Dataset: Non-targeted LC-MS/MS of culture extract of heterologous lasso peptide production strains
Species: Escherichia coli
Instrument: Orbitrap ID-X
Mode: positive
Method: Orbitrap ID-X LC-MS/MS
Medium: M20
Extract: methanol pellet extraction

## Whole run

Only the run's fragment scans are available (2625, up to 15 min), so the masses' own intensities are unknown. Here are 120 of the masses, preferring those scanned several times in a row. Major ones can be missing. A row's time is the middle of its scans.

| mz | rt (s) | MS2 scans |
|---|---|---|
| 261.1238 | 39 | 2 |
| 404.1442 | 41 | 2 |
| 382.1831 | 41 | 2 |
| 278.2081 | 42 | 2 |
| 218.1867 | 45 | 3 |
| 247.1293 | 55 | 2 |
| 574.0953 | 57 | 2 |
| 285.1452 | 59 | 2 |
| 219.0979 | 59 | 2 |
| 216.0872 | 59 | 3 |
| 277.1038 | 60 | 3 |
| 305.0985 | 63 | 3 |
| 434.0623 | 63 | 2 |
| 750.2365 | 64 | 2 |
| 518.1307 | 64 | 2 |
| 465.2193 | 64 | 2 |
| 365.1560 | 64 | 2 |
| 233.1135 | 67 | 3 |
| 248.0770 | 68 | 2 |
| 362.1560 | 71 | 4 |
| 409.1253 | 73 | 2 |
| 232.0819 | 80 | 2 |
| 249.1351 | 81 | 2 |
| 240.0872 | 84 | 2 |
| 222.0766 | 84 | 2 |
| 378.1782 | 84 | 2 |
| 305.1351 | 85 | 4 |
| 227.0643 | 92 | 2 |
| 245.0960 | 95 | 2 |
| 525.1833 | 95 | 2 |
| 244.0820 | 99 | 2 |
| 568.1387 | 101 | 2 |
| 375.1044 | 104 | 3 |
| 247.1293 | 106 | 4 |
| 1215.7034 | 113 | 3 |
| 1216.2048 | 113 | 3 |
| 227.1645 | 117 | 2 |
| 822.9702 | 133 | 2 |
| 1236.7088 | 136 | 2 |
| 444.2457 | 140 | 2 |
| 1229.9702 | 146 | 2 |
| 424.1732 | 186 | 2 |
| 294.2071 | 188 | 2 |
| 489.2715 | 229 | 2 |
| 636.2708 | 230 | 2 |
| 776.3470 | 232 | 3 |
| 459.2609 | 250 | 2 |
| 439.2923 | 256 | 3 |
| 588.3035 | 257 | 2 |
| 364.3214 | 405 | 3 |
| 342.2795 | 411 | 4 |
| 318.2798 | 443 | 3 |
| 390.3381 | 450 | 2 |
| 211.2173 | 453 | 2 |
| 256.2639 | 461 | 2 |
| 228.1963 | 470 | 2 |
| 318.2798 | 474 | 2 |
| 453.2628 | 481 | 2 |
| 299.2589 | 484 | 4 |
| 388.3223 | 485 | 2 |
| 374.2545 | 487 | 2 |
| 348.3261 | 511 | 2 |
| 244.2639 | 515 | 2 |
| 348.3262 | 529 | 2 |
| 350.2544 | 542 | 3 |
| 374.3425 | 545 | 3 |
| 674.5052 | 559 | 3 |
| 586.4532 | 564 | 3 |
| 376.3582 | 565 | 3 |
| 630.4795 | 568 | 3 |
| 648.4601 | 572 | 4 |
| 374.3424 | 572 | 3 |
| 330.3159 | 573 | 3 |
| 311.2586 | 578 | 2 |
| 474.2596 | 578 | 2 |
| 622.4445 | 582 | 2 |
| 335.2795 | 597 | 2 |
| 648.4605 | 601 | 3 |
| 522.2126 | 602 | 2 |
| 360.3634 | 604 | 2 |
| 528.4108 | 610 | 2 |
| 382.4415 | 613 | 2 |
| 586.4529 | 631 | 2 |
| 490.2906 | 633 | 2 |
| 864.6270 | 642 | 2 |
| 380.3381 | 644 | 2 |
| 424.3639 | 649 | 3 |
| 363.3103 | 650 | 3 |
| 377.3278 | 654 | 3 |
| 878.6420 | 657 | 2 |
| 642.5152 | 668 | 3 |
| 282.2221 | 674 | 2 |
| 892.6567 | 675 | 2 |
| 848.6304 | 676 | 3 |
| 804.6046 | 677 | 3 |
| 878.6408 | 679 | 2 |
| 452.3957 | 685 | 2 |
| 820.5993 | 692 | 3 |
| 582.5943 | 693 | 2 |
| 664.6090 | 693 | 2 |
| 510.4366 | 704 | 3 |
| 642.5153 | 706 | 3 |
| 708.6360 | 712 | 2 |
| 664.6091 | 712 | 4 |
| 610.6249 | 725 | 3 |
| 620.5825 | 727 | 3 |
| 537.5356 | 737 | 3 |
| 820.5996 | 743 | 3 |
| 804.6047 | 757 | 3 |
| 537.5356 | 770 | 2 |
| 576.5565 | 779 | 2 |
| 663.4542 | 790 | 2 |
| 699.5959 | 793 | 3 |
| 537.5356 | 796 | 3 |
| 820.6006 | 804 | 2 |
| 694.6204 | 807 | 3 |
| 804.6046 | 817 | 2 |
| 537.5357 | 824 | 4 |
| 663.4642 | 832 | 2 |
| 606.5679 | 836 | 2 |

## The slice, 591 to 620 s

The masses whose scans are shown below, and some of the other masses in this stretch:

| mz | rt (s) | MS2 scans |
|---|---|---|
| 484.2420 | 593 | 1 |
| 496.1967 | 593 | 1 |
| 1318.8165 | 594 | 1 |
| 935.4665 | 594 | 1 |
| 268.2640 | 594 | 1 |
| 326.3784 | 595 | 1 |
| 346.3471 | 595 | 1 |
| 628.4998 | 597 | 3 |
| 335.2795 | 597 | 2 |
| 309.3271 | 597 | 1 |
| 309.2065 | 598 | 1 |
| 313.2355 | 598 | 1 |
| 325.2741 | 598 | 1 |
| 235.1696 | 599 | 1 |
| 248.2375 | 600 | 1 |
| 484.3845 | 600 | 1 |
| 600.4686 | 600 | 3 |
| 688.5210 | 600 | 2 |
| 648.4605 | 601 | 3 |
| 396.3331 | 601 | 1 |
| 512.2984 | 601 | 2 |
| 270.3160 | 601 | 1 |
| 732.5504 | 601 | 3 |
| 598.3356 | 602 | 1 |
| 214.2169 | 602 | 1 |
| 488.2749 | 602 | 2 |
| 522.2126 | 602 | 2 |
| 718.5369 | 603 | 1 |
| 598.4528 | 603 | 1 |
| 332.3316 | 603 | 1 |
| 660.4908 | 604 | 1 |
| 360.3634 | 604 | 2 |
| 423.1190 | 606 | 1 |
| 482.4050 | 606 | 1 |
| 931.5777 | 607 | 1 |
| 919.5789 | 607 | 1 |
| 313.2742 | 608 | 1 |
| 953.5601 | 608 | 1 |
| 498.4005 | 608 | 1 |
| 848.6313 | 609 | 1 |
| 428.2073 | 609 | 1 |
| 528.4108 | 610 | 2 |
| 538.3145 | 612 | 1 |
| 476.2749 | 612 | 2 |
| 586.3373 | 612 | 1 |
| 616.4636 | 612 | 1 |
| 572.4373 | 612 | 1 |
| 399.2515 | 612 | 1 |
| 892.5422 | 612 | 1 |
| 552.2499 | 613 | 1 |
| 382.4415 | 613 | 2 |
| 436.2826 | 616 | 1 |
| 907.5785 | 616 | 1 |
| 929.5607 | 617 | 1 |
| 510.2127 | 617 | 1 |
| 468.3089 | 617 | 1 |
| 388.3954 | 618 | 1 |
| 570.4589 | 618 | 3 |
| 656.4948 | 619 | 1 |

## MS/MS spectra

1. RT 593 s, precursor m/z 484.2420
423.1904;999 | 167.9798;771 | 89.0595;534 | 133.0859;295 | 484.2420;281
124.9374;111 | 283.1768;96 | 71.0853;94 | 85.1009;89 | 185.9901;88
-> Low-mass fragments fit 133.0859 C6H13O3+, 89.0595 C4H9O2+, 85.1009 C6H13+, 71.0853 C5H11+. Often a marker: 133.0859 (polyethylene glycol unit), 89.0595 (polyethylene glycol unit); isomers are possible. Tentative formulas, best first: C24H35N3NaO6+, score 0.13. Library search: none.

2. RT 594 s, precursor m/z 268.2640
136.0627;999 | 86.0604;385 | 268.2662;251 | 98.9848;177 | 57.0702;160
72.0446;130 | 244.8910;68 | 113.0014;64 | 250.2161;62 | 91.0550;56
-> Best ion formula, uncertain: C17H34NO+. This scan alone may not settle the call. Much of the strong signal is not assigned to this ion.

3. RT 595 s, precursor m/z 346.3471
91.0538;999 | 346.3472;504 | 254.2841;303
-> Composition C24H44N+; not identified further. Estimated probability 1.00. Likely class: Benzene and substituted derivatives.
Fragment ions:
  91.0538 C7H7+
  254.2841 C17H36N+ loss of C7H8
  346.3472 C24H44N+ precursor

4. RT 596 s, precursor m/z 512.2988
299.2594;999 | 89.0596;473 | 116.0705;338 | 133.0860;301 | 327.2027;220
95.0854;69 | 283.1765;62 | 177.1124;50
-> Best ion formula, uncertain: C23H47NO9P+. This spectrum alone may not be enough to confirm it. Estimated probability 0.50.
Fragment ions:
  89.0596 C4H9O2+
  95.0854 C7H11+
  116.0705 C5H10NO2+
  133.0860 C6H13O3+
  177.1124 C8H17O4+
  299.2594 C21H33N+•
  327.2027 C17H29NO5+•

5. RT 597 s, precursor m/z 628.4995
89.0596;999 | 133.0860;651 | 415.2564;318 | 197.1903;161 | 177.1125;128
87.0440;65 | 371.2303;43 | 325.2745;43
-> [M+NH4]+ of C32H66O10; a weak lead is CCCCCCCCCCCCCCOCCOCCOCCOCCOCCOCCOCCOCCOCCO or something close to it. Estimated probability 0.64.
Fragment ions:
  87.0440 C4H7O2+
  89.0596 C4H9O2+
  133.0860 C6H13O3+
  177.1125 C8H17O4+
  197.1903 C13H25O+
  325.2745 C20H37O3+

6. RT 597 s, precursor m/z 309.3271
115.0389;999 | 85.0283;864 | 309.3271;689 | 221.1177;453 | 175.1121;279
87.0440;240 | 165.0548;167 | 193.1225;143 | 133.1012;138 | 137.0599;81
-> Low-mass fragments fit 87.0440 C4H7O2+, 85.0283 C4H5O2+. No formula scored well. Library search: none.

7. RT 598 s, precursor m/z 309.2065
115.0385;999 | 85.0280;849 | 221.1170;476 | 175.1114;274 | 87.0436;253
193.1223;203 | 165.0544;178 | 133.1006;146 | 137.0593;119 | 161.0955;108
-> Ion C18H29O4+, likely [M+H]+ of C18H28O4; structure open. Estimated probability 0.83.
Fragment ions:
  85.0280 C4H5O2+
  87.0436 C4H7O2+
  115.0385 C5H7O3+
  133.1006 C10H13+
  137.0593 C8H9O2+
  161.0955 C11H13O+
  165.0544 C9H9O3+
  175.1114 C12H15O+
  193.1223 C12H17O2+
  221.1170 C13H17O3+ loss of C5H12O

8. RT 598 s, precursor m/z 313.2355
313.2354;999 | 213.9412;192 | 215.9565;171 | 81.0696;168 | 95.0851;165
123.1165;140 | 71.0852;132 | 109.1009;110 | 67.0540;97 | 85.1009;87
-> Composition C16H34NaO4+; not identified further. Estimated probability 0.94. Likely class: Organooxygen compounds. This ion alone may not settle the call.
Fragment ions:
  67.0540 C5H7+
  71.0852 C5H11+
  81.0696 C6H9+
  85.1009 C6H13+
  95.0851 C7H11+
  109.1009 C8H13+
  123.1165 C9H15+
  313.2354 C16H34NaO4+ precursor

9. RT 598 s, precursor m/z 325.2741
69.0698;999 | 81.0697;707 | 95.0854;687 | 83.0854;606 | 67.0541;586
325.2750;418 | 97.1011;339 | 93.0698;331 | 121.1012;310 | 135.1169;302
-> Composition C20H37O3+; not identified further. Estimated probability 1.00.
Fragment ions:
  67.0541 C5H7+
  69.0698 C5H9+
  81.0697 C6H9+
  83.0854 C6H11+
  93.0698 C7H9+
  95.0854 C7H11+
  97.1011 C7H13+
  121.1012 C9H13+
  135.1169 C10H15+
  325.2750 C20H37O3+ precursor

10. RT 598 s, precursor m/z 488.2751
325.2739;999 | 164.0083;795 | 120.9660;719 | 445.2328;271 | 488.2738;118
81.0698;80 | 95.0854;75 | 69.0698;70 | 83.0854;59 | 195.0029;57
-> Ion C22H44NNaO7P+, likely [M+Na]+ of C22H44NO7P; structure open. Estimated probability 0.98. Likely class: Glycerophospholipids.
Fragment ions:
  69.0698 C5H9+
  81.0698 C6H9+
  83.0854 C6H11+
  95.0854 C7H11+
  164.0083 C2H8NNaO4P+
  195.0029 C3H9NaO6P+
  325.2739 C20H37O3+
  445.2328 C20H39NaO7P+ loss of C2H5N
  488.2738 C22H44NNaO7P+ precursor

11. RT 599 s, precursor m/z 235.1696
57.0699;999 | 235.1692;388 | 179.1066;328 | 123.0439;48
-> [M+H]+ of C15H22O2; best candidate, uncertain: 3,5-Ditert-butyl-4-hydroxybenzaldehyde, CC(C)(C)c1cc(C=O)cc(C(C)(C)C)c1O. Estimated probability 0.56.
Fragment ions:
  57.0699 C4H9+
  123.0439 C7H7O2+
  179.1066 C11H15O2+ loss of C4H8
  235.1692 C15H23O2+ precursor
Chance of each structure for C15H22O2 [M+H]+:
  3,5-Ditert-butyl-4-hydroxybenzaldehyde, CC(C)(C)c1cc(C=O)cc(C(C)(C)C)c1O: 56%
  3,5-Di-tert-butylsalicylaldehyde, CC(C)(C)c1cc(C=O)c(O)c(C(C)(C)C)c1: 6%
  other: 38%

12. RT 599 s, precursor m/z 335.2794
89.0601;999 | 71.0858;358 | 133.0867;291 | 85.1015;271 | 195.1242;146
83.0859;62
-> [M+H]+ of C18H38O5; a weak lead is 2-[2-[2-(2-decoxyethoxy)ethoxy]ethoxy]ethanol, CCCCCCCCCCOCCOCCOCCOCCO or something close to it. Estimated probability 0.69.
Fragment ions:
  71.0858 C5H11+
  83.0859 C6H11+
  85.1015 C6H13+

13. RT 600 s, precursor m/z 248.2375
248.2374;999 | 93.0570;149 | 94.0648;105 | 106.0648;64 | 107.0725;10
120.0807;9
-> Composition C17H30N+; not identified further. Estimated probability 1.00. Likely class: Pyridines and derivatives.
Fragment ions:
  93.0570 C6H7N+•
  94.0648 C6H8N+
  106.0648 C7H8N+
  120.0807 C8H10N+
  248.2374 C17H30N+ precursor

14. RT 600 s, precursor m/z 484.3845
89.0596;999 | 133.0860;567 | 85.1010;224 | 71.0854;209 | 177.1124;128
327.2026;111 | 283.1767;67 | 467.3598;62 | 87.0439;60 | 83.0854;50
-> [M+NH4]+ of C24H50O8; a weak lead is CCCCCCCCCCOCCOCCOCCOCCOCCOCCOCCO or something close to it. Estimated probability 0.67. Likely class: Organooxygen compounds.
Fragment ions:
  71.0854 C5H11+
  83.0854 C6H11+
  85.1010 C6H13+
  87.0439 C4H7O2+
  89.0596 C4H9O2+
  133.0860 C6H13O3+
  177.1124 C8H17O4+

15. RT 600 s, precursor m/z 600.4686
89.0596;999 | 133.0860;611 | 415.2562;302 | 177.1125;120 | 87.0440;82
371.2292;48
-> Likely Polidocanol, CCCCCCCCCCCCOCCOCCOCCOCCOCCOCCOCCOCCOCCO or a close isomer (C30H62O10, [M+NH4]+). Estimated probability 0.86. Likely class: Organooxygen compounds.
Fragment ions:
  87.0440 C4H7O2+
  89.0596 C4H9O2+
  133.0860 C6H13O3+
  177.1125 C8H17O4+

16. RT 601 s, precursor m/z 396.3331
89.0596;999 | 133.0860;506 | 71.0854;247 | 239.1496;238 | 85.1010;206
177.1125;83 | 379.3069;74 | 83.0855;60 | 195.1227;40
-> [M+NH4]+ of C20H42O6; a weak lead is 2-[2-[2-[2-(2-decoxyethoxy)ethoxy]ethoxy]ethoxy]ethanol, CCCCCCCCCCOCCOCCOCCOCCOCCO or something close to it. Estimated probability 0.51. Likely class: Organooxygen compounds.
Fragment ions:
  71.0854 C5H11+
  83.0855 C6H11+
  85.1010 C6H13+
  89.0596 C4H9O2+
  133.0860 C6H13O3+
  177.1125 C8H17O4+
  195.1227 C8H19O5+
  239.1496 C10H23O6+

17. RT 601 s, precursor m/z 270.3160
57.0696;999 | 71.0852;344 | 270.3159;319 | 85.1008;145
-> Composition C18H40N+; not identified further. Estimated probability 1.00. Likely class: Organonitrogen compounds.
Fragment ions:
  57.0696 C4H9+
  71.0852 C5H11+
  85.1008 C6H13+
  270.3159 C18H40N+ precursor

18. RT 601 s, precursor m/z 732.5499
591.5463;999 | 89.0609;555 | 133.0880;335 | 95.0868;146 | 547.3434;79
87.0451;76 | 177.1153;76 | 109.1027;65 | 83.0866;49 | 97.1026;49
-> Best ion formula, uncertain: C36H78NO13+. This scan alone may not settle the call.

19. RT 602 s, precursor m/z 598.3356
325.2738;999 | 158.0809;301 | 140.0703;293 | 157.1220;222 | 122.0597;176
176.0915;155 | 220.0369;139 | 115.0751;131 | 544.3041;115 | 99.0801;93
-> Mass differences fit 3 H2O to 544.3041. Tentative formulas, best first: C27H53NO11P+, score 0.67; C32H49NNaO8+, score 0.26. Top candidate: [M+H]+ of C27H52NO11P. Under C27H53NO11P+: peaks explained: 544.3041 C27H47NO8P+, 325.2738 C20H37O3+, 220.0369 C7H11NO5P+, 176.0915 C7H14NO4+, 158.0809 C7H12NO3+, 157.1220 C9H17O2+, 140.0703 C7H10NO2+, 122.0597 C7H8NO+, 115.0751 C6H11O2+, 99.0801 C6H11O+. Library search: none.

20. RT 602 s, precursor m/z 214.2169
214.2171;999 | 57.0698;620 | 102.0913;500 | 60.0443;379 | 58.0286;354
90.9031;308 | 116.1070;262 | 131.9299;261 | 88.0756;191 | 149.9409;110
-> [M+H]+ of C13H27NO; a weak lead is N-methyldodecanamide, CCCCCCCCCCCC(=O)NC or something close to it. Estimated probability 0.51. Likely class: Fatty Acyls.
Fragment ions:
  57.0698 C4H9+
  58.0286 C2H4NO+
  60.0443 C2H6NO+
  88.0756 C4H10NO+
  102.0913 C5H12NO+
  116.1070 C6H14NO+ loss of C7H14
  214.2171 C13H28NO+ precursor

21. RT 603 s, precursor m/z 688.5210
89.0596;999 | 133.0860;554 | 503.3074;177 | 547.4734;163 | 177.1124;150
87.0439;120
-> Ion C34H74NO12+, likely [M+NH4]+ of C34H70O12; structure open. Estimated probability 0.89. Likely class: Organooxygen compounds.
Fragment ions:
  87.0439 C4H7O2+
  89.0596 C4H9O2+
  133.0860 C6H13O3+
  177.1124 C8H17O4+
  503.3074 C22H47O12+
Chance of each structure for C34H70O12 [M+NH4]+:
  CCCCCCCCCCCCOCCOCCOCCOCCOCCOCCOCCOCCOCCOCCOCCO: 36%
  CCCCCCCCCCC(C)OCCOCCOCCOCCOCCOCCOCCOCCOCCOCCOCCO (in silico): 4%
  other: 60%

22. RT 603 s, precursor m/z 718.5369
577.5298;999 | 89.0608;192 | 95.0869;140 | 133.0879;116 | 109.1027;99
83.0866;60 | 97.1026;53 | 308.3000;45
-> Best ion formula, uncertain: C39H77NO8P+. Estimated probability 0.87. Likely class: Glycerophospholipids. This scan alone may not settle the call.
Fragment ions:
  577.5298 C34H74O4P+

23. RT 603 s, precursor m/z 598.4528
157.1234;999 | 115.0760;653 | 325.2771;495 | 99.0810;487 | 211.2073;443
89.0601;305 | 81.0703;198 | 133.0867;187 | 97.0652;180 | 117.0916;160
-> Best ion formula, uncertain: C30H64NO10+. Estimated probability 0.54.
Fragment ions:
  81.0703 C6H9+
  89.0601 C4H9O2+
  97.0652 C6H9O+
  99.0810 C6H11O+
  115.0760 C6H11O2+
  117.0916 C6H13O2+
  133.0867 C6H13O3+
  325.2771 C23H35N+•

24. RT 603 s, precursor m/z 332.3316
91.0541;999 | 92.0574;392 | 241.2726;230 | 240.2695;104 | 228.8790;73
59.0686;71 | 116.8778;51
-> [M]+ of C23H42N; a weak lead is Benzyl-dimethyl-tetradecylammonium, CCCCCCCCCCCCCC[N+](C)(C)Cc1ccccc1 or something close to it. This scan alone may not settle the call. Estimated probability 0.56.
Fragment ions:
  91.0541 C7H7+

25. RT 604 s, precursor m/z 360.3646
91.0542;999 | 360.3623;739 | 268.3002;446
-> Composition C25H46N+; not identified further. Estimated probability 0.93. Likely class: Benzene and substituted derivatives. This scan alone may not settle the call.
Fragment ions:
  91.0542 C7H7+
  268.3002 C18H38N+ loss of C7H8
  360.3623 C25H46N+ precursor

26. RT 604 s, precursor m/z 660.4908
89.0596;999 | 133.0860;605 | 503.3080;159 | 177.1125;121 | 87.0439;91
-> [M+NH4]+ of C32H66O12; a weak lead is CCCCCCCCCCOCCOCCOCCOCCOCCOCCOCCOCCOCCOCCOCCO or something close to it. Estimated probability 0.52. Likely class: Organooxygen compounds.
Fragment ions:
  87.0439 C4H7O2+
  89.0596 C4H9O2+
  133.0860 C6H13O3+
  177.1125 C8H17O4+
Chance of each structure for C32H66O12 [M+NH4]+:
  CCCCCCCCCCOCCOCCOCCOCCOCCOCCOCCOCCOCCOCCOCCO: 42%
  other: 58%

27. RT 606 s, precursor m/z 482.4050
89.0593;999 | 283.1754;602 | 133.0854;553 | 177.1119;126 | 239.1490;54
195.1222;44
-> Ion C25H56NO7+, likely [M+NH4]+ of C25H52O7; structure open. Estimated probability 0.88. Likely class: Organooxygen compounds.
Fragment ions:
  195.1222 C8H19O5+
  239.1490 C10H23O6+
  283.1754 C12H27O7+
Chance of each structure for C25H52O7 [M+NH4]+:
  CCCCCCCCCCCCCOCCOCCOCCOCCOCCOCCO: 27%
  CCCCCCCCCCCC(C)OCCOCCOCCOCCOCCOCCO (in silico): 8%
  other: 65%

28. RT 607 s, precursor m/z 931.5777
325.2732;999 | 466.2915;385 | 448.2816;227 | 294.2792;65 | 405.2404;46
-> Elutes with scan 10, and together they fit one molecule, C22H44NO7P, as [M+Na]+ there and [2M+H]+ here. That would make the ion C44H89N2O14P2+.
Fragment ions:
  294.2792 C19H36NO+
  325.2732 C20H37O3+
  448.2816 C22H43NO6P+
  466.2915 C22H45NO7P+

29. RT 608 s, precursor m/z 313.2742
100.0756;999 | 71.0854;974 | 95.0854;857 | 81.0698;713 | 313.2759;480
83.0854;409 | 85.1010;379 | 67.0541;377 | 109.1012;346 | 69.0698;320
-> Composition C19H37O3+; not identified further. Estimated probability 1.00.
Fragment ions:
  67.0541 C5H7+
  69.0698 C5H9+
  71.0854 C5H11+
  81.0698 C6H9+
  83.0854 C6H11+
  85.1010 C6H13+
  95.0854 C7H11+
  109.1012 C8H13+
  313.2759 C19H37O3+ precursor

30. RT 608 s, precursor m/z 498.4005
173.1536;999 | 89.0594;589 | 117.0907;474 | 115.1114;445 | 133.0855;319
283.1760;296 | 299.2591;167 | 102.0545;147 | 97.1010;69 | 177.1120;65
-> Ion C25H56NO8+, likely [M+NH4]+ of C25H52O8; structure open. Estimated probability 0.83. Likely class: Organooxygen compounds.
Fragment ions:
  89.0594 C4H9O2+
  97.1010 C7H13+
  115.1114 C7H15O+
  117.0907 C6H13O2+
  133.0855 C6H13O3+
  173.1536 C10H21O2+
  177.1120 C8H17O4+
  283.1760 C12H27O7+

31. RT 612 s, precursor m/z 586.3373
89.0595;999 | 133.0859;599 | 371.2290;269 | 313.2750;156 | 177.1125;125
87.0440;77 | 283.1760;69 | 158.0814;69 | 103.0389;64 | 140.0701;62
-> Tentative formulas, best first: C33H48NO8+, score 0.50. Under C33H48NO8+: assigned ions: 283.1760 C12H27O7+, 158.0814 C7H12NO3+, 140.0701 C7H10NO2+, 103.0389 C4H7O3+, 87.0440 C4H7O2+. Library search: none.

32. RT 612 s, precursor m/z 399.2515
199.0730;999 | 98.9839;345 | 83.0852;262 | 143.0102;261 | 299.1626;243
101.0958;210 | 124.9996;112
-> Tri(butoxyethyl)phosphate, C18H39O7P, [M+H]+, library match (level 2). SMILES CCCCOCCOP(=O)(OCCOCCCC)OCCOCCCC No standard was run, so an isomer is possible. (Organic acids and derivatives > Organic phosphoric acids and derivatives).
Fragment ions:
  83.0852 C6H11+
  98.9839 H4O4P+
  101.0958 C6H13O+
  124.9996 C2H6O4P+
  143.0102 C2H8O5P+
  199.0730 C6H16O5P+
  299.1626 C12H28O6P+

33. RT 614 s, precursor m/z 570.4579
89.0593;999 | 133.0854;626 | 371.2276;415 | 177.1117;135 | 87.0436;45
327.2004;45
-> Ion C29H64NO9+, likely [M+NH4]+ of C29H60O9; structure open. Estimated probability 0.96. Likely class: Organooxygen compounds.
Fragment ions:
  87.0436 C4H7O2+
  89.0593 C4H9O2+
  133.0854 C6H13O3+
  177.1117 C8H17O4+
  327.2004 C14H31O8+
  371.2276 C16H35O9+
Chance of each structure for C29H60O9 [M+NH4]+:
  CCCCCCCCCCCC(C)OCCOCCOCCOCCOCCOCCOCCOCCO: 26%
  CCCCCCCCCCCCCOCCOCCOCCOCCOCCOCCOCCOCCO: 14%
  CCCCCCCCCCC(CC)OCCOCCOCCOCCOCCOCCOCCOCCO (in silico): 4%
  CCCCCCC(CCCCCC)OCCOCCOCCOCCOCCOCCOCCOCCO (in silico): 3%
  other: 53%

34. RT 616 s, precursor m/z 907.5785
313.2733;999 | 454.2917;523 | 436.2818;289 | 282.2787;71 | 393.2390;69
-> Composition C42H89N2O14P2+; not identified further. Estimated probability 0.99. Likely class: Glycerophospholipids.
Fragment ions:
  282.2787 C18H36NO+
  313.2733 C19H37O3+
  436.2818 C21H43NO6P+
  454.2917 C21H45NO7P+

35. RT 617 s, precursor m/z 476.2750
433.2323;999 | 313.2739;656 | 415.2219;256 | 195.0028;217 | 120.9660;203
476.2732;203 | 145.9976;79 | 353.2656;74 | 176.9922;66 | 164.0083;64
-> LPE 16:0, C21H44NO7P, [M+Na]+ (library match). The spectrum gives chain length, not branching or attachment site. Compound class: lysophosphatidylethanolamine.
Fragment ions:
  145.9976 C2H6NNaO3P+
  164.0083 C2H8NNaO4P+
  176.9922 C3H7NaO5P+
  195.0028 C3H9NaO6P+
  313.2739 C19H37O3+
  353.2656 C19H38NaO4+
  415.2219 C19H37NaO6P+ loss of C2H7NO
  433.2323 C19H39NaO7P+ loss of C2H5N
  476.2732 C21H44NNaO7P+ precursor

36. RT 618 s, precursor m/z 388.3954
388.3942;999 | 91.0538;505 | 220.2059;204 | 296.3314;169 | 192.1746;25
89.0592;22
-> N-Benzyldimethylstearyl ammonium, CCCCCCCCCCCCCCCCCC[N+](C)(C)Cc1ccccc1 or a close isomer (C27H50N, [M]+). Estimated probability 0.95. Likely class: Benzene and substituted derivatives.
Fragment ions:
  91.0538 C7H7+
  192.1746 C13H22N+
  220.2059 C15H26N+
  296.3314 C20H42N+ loss of C7H8
  388.3942 C27H50N+ precursor

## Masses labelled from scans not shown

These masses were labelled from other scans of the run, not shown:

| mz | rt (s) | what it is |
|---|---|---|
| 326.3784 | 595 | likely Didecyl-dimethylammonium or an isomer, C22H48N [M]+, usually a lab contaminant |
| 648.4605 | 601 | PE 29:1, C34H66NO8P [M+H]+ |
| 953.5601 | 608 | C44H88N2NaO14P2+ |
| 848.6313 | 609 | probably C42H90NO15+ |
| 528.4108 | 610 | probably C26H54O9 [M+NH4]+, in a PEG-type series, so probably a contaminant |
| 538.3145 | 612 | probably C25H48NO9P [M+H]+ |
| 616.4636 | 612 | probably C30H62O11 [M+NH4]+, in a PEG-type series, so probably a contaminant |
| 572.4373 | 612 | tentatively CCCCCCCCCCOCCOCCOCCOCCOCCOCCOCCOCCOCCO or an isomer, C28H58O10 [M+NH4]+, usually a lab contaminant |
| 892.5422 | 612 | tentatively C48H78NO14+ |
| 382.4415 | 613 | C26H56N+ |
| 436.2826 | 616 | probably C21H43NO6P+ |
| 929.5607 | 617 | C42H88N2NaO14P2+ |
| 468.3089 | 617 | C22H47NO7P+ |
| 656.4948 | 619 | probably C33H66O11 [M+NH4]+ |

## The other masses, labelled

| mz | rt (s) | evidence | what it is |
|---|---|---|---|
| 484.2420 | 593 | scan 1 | no label |
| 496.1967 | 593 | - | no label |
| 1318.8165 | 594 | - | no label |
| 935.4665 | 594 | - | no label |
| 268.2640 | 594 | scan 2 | tentatively C17H34NO+ (the spectrum may be mixed) |
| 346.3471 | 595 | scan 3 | C24H44N+ |
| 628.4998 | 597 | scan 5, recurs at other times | tentatively CCCCCCCCCCCCCCOCCOCCOCCOCCOCCOCCOCCOCCOCCO or an isomer, C32H66O10 [M+NH4]+, usually a lab contaminant (perhaps background, or a peak's tail) |
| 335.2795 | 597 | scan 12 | tentatively 2-[2-[2-(2-decoxyethoxy)ethoxy]ethoxy]ethanol or an isomer, C18H38O5 [M+H]+, usually a lab contaminant |
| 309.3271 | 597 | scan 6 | no label |
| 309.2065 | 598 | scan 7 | probably C18H28O4 [M+H]+ |
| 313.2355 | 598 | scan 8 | probably C16H34NaO4+ |
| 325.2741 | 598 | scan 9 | C20H37O3+ |
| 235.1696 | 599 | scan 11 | tentatively 3,5-Ditert-butyl-4-hydroxybenzaldehyde, C15H22O2 [M+H]+, usually a lab contaminant |
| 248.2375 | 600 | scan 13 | C17H30N+ |
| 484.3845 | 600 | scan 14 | tentatively CCCCCCCCCCOCCOCCOCCOCCOCCOCCOCCO or an isomer, C24H50O8 [M+NH4]+, usually a lab contaminant |
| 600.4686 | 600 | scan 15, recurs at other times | likely Polidocanol or an isomer, C30H62O10 [M+NH4]+, usually a lab contaminant (perhaps background, or a peak's tail) |
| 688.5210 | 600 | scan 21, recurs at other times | probably C34H70O12 [M+NH4]+ (perhaps background, or a peak's tail) |
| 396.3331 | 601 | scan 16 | tentatively 2-[2-[2-[2-(2-decoxyethoxy)ethoxy]ethoxy]ethoxy]ethanol or an isomer, C20H42O6 [M+NH4]+, usually a lab contaminant |
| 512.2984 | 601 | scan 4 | tentatively C23H47NO9P+ |
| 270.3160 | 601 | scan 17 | C18H40N+ |
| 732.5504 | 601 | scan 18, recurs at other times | tentatively C36H78NO13+ (perhaps background, or a peak's tail) |
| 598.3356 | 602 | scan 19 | no label |
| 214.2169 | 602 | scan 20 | tentatively N-methyldodecanamide or an isomer, C13H27NO [M+H]+ |
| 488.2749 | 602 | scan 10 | probably C22H44NO7P [M+Na]+ |
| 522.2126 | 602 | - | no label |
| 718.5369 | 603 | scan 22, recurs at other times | tentatively C39H77NO8P+ (perhaps background, or a peak's tail) |
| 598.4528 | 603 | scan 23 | tentatively C30H64NO10+ |
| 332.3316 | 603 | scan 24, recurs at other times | tentatively Benzyl-dimethyl-tetradecylammonium or an isomer, C23H42N [M]+, usually a lab contaminant (perhaps background, or a peak's tail) |
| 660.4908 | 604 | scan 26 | tentatively CCCCCCCCCCOCCOCCOCCOCCOCCOCCOCCOCCOCCOCCOCCO or an isomer, C32H66O12 [M+NH4]+, usually a lab contaminant |
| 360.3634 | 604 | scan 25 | probably C25H46N+ |
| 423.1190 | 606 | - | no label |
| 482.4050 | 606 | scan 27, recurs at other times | probably C25H52O7 [M+NH4]+ (perhaps background, or a peak's tail) |
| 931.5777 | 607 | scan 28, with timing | probably [2M+H]+ of the molecule that gives 488.2749 (C22H44NO7P) |
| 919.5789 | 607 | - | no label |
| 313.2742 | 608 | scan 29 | C19H37O3+ |
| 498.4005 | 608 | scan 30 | probably C25H52O8 [M+NH4]+, in a PEG-type series, so probably a contaminant |
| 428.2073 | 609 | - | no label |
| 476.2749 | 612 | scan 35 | putatively LPE 16:0, C21H44NO7P [M+Na]+ |
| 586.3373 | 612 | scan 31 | no label |
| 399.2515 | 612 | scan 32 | putatively Tri(butoxyethyl)phosphate, C18H39O7P [M+H]+, usually a lab contaminant |
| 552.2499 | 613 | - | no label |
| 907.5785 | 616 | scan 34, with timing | probably [2M+H]+ of the molecule that gives 476.2749 (putatively LPE 16:0) |
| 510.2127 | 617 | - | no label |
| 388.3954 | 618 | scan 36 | N-Benzyldimethylstearyl ammonium or an isomer, C27H50N [M]+, usually a lab contaminant |
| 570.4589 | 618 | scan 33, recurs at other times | probably C29H60O9 [M+NH4]+ (perhaps background, or a peak's tail) |

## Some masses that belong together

- At 602 s, 2 masses probably come from one molecule, C22H44NO7P: 488.2749 [M+Na]+ and 931.5777 [2M+H]+.
- At 612 s, 2 masses probably come from one molecule, putatively LPE 16:0 (C21H44NO7P): 476.2749 [M+Na]+ and 907.5785 [2M+H]+.